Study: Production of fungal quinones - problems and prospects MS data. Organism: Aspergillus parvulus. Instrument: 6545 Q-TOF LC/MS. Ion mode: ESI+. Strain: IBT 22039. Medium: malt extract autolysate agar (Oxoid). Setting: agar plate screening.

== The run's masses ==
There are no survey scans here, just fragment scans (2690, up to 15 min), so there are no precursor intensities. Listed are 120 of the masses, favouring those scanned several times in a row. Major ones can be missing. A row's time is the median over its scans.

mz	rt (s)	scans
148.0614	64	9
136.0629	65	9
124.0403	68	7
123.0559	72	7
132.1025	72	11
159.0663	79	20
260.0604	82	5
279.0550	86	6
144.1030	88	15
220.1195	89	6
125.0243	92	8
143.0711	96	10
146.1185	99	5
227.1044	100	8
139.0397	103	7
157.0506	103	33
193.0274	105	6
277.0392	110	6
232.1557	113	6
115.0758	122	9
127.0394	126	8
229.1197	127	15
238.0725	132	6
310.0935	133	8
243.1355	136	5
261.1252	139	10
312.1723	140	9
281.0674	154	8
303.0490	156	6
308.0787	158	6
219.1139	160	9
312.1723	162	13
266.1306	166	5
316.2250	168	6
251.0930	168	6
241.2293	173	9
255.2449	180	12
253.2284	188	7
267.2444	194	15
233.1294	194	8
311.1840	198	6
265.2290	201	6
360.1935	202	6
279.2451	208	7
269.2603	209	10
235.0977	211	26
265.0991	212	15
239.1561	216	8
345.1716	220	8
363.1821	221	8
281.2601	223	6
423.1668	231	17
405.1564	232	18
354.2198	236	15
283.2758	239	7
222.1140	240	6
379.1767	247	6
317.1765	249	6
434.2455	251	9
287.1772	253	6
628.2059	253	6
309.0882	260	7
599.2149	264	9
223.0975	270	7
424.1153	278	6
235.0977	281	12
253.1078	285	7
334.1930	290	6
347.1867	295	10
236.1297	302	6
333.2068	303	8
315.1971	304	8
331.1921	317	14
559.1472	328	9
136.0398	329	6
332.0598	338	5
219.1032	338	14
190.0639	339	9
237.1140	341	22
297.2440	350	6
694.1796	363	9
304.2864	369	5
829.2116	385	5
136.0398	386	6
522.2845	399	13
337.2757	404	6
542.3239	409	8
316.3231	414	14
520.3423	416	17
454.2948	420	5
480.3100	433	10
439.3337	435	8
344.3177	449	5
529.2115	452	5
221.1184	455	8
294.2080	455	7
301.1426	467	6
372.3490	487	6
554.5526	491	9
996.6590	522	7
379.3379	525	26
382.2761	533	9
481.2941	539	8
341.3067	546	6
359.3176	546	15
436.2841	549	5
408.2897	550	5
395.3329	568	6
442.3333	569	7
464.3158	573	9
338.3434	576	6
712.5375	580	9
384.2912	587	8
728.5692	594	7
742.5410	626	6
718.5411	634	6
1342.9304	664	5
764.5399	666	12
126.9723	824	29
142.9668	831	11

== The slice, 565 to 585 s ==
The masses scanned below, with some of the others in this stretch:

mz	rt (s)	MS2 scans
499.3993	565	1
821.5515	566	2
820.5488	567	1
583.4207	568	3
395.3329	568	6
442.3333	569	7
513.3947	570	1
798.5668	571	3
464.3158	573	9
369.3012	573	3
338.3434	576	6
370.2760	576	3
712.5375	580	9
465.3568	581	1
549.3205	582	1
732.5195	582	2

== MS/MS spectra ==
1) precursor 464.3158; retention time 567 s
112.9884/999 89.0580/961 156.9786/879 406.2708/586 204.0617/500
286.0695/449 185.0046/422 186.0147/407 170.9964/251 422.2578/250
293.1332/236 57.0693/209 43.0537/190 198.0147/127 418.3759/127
Ion formula probably C28H43NNaO3+. Another ion of the same compound would help confirm this.

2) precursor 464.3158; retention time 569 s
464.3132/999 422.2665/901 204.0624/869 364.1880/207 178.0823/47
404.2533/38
Ion formula probably C28H43NNaO3+. Another ion of the same compound would help confirm this. (p = 0.82).
Peak assignments: 464.3132 = precursor; 422.2665 = C25H37NNaO3+ (loss of C3H6); 404.2533 = C25H35NNaO2+ (loss of C3H8O); 364.1880 = C21H27NNaO3+ (loss of C7H16); 204.0624 = C9H11NNaO3+; 178.0823 = C8H13NNaO2+

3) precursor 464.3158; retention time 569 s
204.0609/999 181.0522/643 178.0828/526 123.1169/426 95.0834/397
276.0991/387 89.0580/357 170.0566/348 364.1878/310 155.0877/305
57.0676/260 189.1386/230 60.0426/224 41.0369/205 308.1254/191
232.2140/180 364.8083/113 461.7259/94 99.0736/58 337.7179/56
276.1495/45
Ion formula probably C28H43NNaO3+. Another ion of the same compound would help confirm this. (p = 0.82).
Peak assignments: 364.1878 = C21H27NNaO3+ (loss of C7H16); 308.1254 = C17H19NNaO3+ (loss of C11H24); 204.0609 = C9H11NNaO3+; 181.0522 = C12H7NO+•; 178.0828 = C8H13NNaO2+; 170.0566 = C9H9NNaO+; 123.1169 = C9H15+

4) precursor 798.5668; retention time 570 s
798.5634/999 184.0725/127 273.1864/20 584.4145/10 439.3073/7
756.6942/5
Likely formula C44H80NO9P ([M+H]+, ion C44H81NO9P+). (p = 0.81).
Peak assignments: 798.5634 = precursor; 184.0725 = C5H15NO4P+

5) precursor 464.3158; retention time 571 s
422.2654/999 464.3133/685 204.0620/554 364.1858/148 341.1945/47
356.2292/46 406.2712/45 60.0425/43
Ion formula probably C28H43NNaO3+. Another ion of the same compound would help confirm this. (p = 0.78).
Peak assignments: 464.3133 = precursor; 422.2654 = C25H37NNaO3+ (loss of C3H6); 364.1858 = C21H27NNaO3+ (loss of C7H16); 204.0620 = C9H11NNaO3+

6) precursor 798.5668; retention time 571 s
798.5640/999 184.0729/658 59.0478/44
Likely formula C44H80NO9P ([M+H]+, ion C44H81NO9P+). (p = 0.82). Class: Glycerophospholipids.
Peak assignments: 798.5640 = precursor; 184.0729 = C5H15NO4P+; 59.0478 = C3H7O+

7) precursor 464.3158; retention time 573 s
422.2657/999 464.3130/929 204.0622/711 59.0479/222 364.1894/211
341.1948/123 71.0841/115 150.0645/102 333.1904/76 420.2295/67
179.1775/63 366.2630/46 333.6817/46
Ion formula probably C28H43NNaO3+. Another ion of the same compound would help confirm this. (p = 0.78).
Peak assignments: 464.3130 = precursor; 422.2657 = C25H37NNaO3+ (loss of C3H6); 204.0622 = C9H11NNaO3+; 179.1775 = C13H23+; 71.0841 = C5H11+; 59.0479 = C3H7O+

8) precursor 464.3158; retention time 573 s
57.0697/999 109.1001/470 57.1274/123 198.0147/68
Ion formula probably C28H43NNaO3+. Another ion of the same compound would help confirm this. (p = 0.82).
Peak assignments: 198.0147 = C9H5NNaO3+; 109.1001 = C8H13+; 57.0697 = C4H9+

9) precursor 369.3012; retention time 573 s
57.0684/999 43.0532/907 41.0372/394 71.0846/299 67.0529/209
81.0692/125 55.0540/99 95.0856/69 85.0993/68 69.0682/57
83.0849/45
Ion formula C22H41O4+; adduct and structure open. (p = 0.99).
Peak assignments: 95.0856 = C7H11+; 83.0849 = C6H11+; 81.0692 = C6H9+; 71.0846 = C5H11+; 67.0529 = C5H7+; 55.0540 = C4H7+; 43.0532 = C3H7+

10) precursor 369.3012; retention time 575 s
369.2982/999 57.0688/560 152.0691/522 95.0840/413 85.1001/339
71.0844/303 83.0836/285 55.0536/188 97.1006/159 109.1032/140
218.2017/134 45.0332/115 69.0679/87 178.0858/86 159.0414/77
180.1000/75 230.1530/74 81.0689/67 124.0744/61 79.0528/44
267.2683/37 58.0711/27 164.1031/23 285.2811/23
Ion formula C22H41O4+; adduct and structure open. (p = 0.96).
Chance of each structure for C22H40O4 [M+H]+: [(3S)-2-oxooxolan-3-yl] octadecanoate, CCCCCCCCCCCCCCCCCC(=O)OC1CCOC1=O (10%); something else (90%)
Peak assignments: 369.2982 = precursor; 267.2683 = C18H35O+ (loss of C4H6O3); 218.2017 = C16H26+•; 97.1006 = C7H13+; 95.0840 = C7H11+; 85.1001 = C6H13+; 81.0689 = C6H9+; 79.0528 = C6H7+; 71.0844 = C5H11+; 57.0688 = C4H9+; 55.0536 = C4H7+; 45.0332 = C2H5O+

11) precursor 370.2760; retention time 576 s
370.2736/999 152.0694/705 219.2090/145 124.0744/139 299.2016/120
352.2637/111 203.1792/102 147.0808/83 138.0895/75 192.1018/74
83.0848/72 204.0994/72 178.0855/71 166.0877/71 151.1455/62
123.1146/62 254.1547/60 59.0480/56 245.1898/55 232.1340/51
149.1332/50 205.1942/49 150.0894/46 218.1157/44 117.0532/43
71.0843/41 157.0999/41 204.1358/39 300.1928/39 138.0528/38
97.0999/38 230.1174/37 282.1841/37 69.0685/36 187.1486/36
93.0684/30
Ion formula C24H36NO2+; adduct and structure open. (p = 0.93).
Peak assignments: 370.2736 = precursor; 300.1928 = C19H26NO2+ (loss of C5H10); 282.1841 = C19H24NO+ (loss of C5H12O); 245.1898 = C17H25O+ (loss of C7H11NO); 230.1174 = C14H16NO2+ (loss of C10H20); 219.2090 = C16H27+ (loss of C8H9NO2); 218.1157 = C13H16NO2+ (loss of C11H20); 205.1942 = C15H25+ (loss of C9H11NO2); 204.1358 = C13H18NO+ (loss of C11H18O); 204.0994 = C12H14NO2+ (loss of C12H22); 203.1792 = C15H23+ (loss of C9H13NO2); 192.1018 = C11H14NO2+ (loss of C13H22); 178.0855 = C10H12NO2+ (loss of C14H24); 157.0999 = C12H13+; 152.0694 = C8H10NO2+; 150.0894 = C9H12NO+; 138.0895 = C8H12NO+; 124.0744 = C7H10NO+; 97.0999 = C7H13+; 93.0684 = C7H9+; 83.0848 = C6H11+; 71.0843 = C5H11+; 69.0685 = C5H9+; 59.0480 = C3H7O+

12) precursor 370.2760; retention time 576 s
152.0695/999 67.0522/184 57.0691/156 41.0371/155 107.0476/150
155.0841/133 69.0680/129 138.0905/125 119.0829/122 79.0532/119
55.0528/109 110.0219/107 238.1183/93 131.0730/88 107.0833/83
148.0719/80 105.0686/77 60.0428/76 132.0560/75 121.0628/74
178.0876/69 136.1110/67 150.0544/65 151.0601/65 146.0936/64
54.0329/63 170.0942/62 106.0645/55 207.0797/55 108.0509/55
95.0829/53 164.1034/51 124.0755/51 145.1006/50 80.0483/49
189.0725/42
Ion formula probably C24H36NO2+. (p = 0.57).
Peak assignments: 170.0942 = C12H12N+; 155.0841 = C12H11+; 152.0695 = C8H10NO2+; 150.0544 = C8H8NO2+; 145.1006 = C11H13+; 138.0905 = C8H12NO+; 136.1110 = C9H14N+; 124.0755 = C7H10NO+; 110.0219 = C5H4NO2+; 107.0476 = C7H7O+; 106.0645 = C7H8N+; 105.0686 = C8H9+; 80.0483 = C5H6N+; 79.0532 = C6H7+; 57.0691 = C4H9+; 55.0528 = C4H7+; 54.0329 = C3H4N+

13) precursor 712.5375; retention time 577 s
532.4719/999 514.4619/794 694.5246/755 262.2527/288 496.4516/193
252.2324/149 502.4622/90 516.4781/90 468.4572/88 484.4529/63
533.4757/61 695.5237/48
[M+H]+ of HexCer 34:3;O3, C40H73NO9. (p = 0.96).
Peak assignments: 694.5246 = C40H72NO8+ (loss of H2O); 532.4719 = C34H62NO3+ (loss of C6H12O6); 514.4619 = C34H60NO2+ (loss of C6H14O7); 262.2527 = C18H32N+

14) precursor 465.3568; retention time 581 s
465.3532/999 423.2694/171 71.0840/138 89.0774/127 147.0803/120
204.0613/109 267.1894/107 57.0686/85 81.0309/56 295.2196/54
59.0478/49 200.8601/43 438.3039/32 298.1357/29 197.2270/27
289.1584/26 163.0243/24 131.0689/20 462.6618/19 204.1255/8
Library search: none. No confident formula. Fragments with one fitting formula: 71.0840 C5H11+, 59.0478 C3H7O+, 57.0686 C4H9+.

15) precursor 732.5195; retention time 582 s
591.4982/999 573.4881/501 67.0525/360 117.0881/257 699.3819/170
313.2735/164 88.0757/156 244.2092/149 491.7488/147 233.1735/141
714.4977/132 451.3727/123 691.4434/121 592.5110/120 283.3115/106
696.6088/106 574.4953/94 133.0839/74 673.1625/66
Tentatively the lipid PE 34:2;O (C39H74NO9P, [M+H]+). (p = 0.57).
Peak assignments: 714.4977 = C39H73NO8P+ (loss of H2O); 591.4982 = C37H67O5+ (loss of C2H8NO4P); 574.4953 = C33H69NO4P+ (loss of C6H6O5); 451.3727 = C28H51O4+; 313.2735 = C19H37O3+; 233.1735 = C12H25O4+; 88.0757 = C4H10NO+

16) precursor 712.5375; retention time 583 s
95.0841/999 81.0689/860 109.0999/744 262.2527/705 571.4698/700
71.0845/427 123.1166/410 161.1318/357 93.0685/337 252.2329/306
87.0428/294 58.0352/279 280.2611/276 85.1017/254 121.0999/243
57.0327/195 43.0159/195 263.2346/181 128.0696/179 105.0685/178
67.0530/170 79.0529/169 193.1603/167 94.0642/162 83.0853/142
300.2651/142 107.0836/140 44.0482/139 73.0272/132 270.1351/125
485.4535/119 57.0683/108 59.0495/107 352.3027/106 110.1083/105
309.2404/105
Probably HexCer 34:3;O3, C40H73NO9, as [M+H]+. A better scan would help confirm this. (p = 0.77).
Peak assignments: 571.4698 = C37H63O4+; 485.4535 = C30H61O4+; 309.2404 = C19H33O3+; 300.2651 = C21H34N+; 280.2611 = C18H34NO+; 263.2346 = C18H31O+; 262.2527 = C18H32N+; 161.1318 = C12H17+; 128.0696 = C6H10NO2+; 123.1166 = C9H15+; 121.0999 = C9H13+; 109.0999 = C8H13+; 105.0685 = C8H9+; 95.0841 = C7H11+; 94.0642 = C6H8N+; 93.0685 = C7H9+; 87.0428 = C4H7O2+; 85.1017 = C6H13+; 83.0853 = C6H11+; 81.0689 = C6H9+; 79.0529 = C6H7+; 73.0272 = C3H5O2+; 71.0845 = C5H11+; 67.0530 = C5H7+; 59.0495 = C3H7O+; 57.0327 = C3H5O+; 44.0482 = C2H6N+

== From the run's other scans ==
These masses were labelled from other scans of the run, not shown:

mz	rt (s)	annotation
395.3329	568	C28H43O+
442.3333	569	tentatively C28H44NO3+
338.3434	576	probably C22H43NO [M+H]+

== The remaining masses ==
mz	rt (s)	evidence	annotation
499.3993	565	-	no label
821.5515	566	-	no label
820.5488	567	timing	probably [M+Na]+ of the molecule that gives 798.5668 (C44H80NO9P)
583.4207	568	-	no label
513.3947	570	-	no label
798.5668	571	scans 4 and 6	probably C44H80NO9P [M+H]+
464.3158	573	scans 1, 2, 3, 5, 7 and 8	tentatively C28H43NNaO3+
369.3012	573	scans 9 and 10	C22H41O4+
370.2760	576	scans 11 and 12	C24H36NO2+
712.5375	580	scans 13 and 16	HexCer 34:3;O3, C40H73NO9 [M+H]+
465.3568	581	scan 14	no label
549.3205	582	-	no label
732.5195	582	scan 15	tentatively PE 34:2;O, C39H74NO9P [M+H]+

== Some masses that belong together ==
- At 571 s, 2 masses probably come from one molecule, C44H80NO9P: 798.5668 [M+H]+ and 820.5488 [M+Na]+.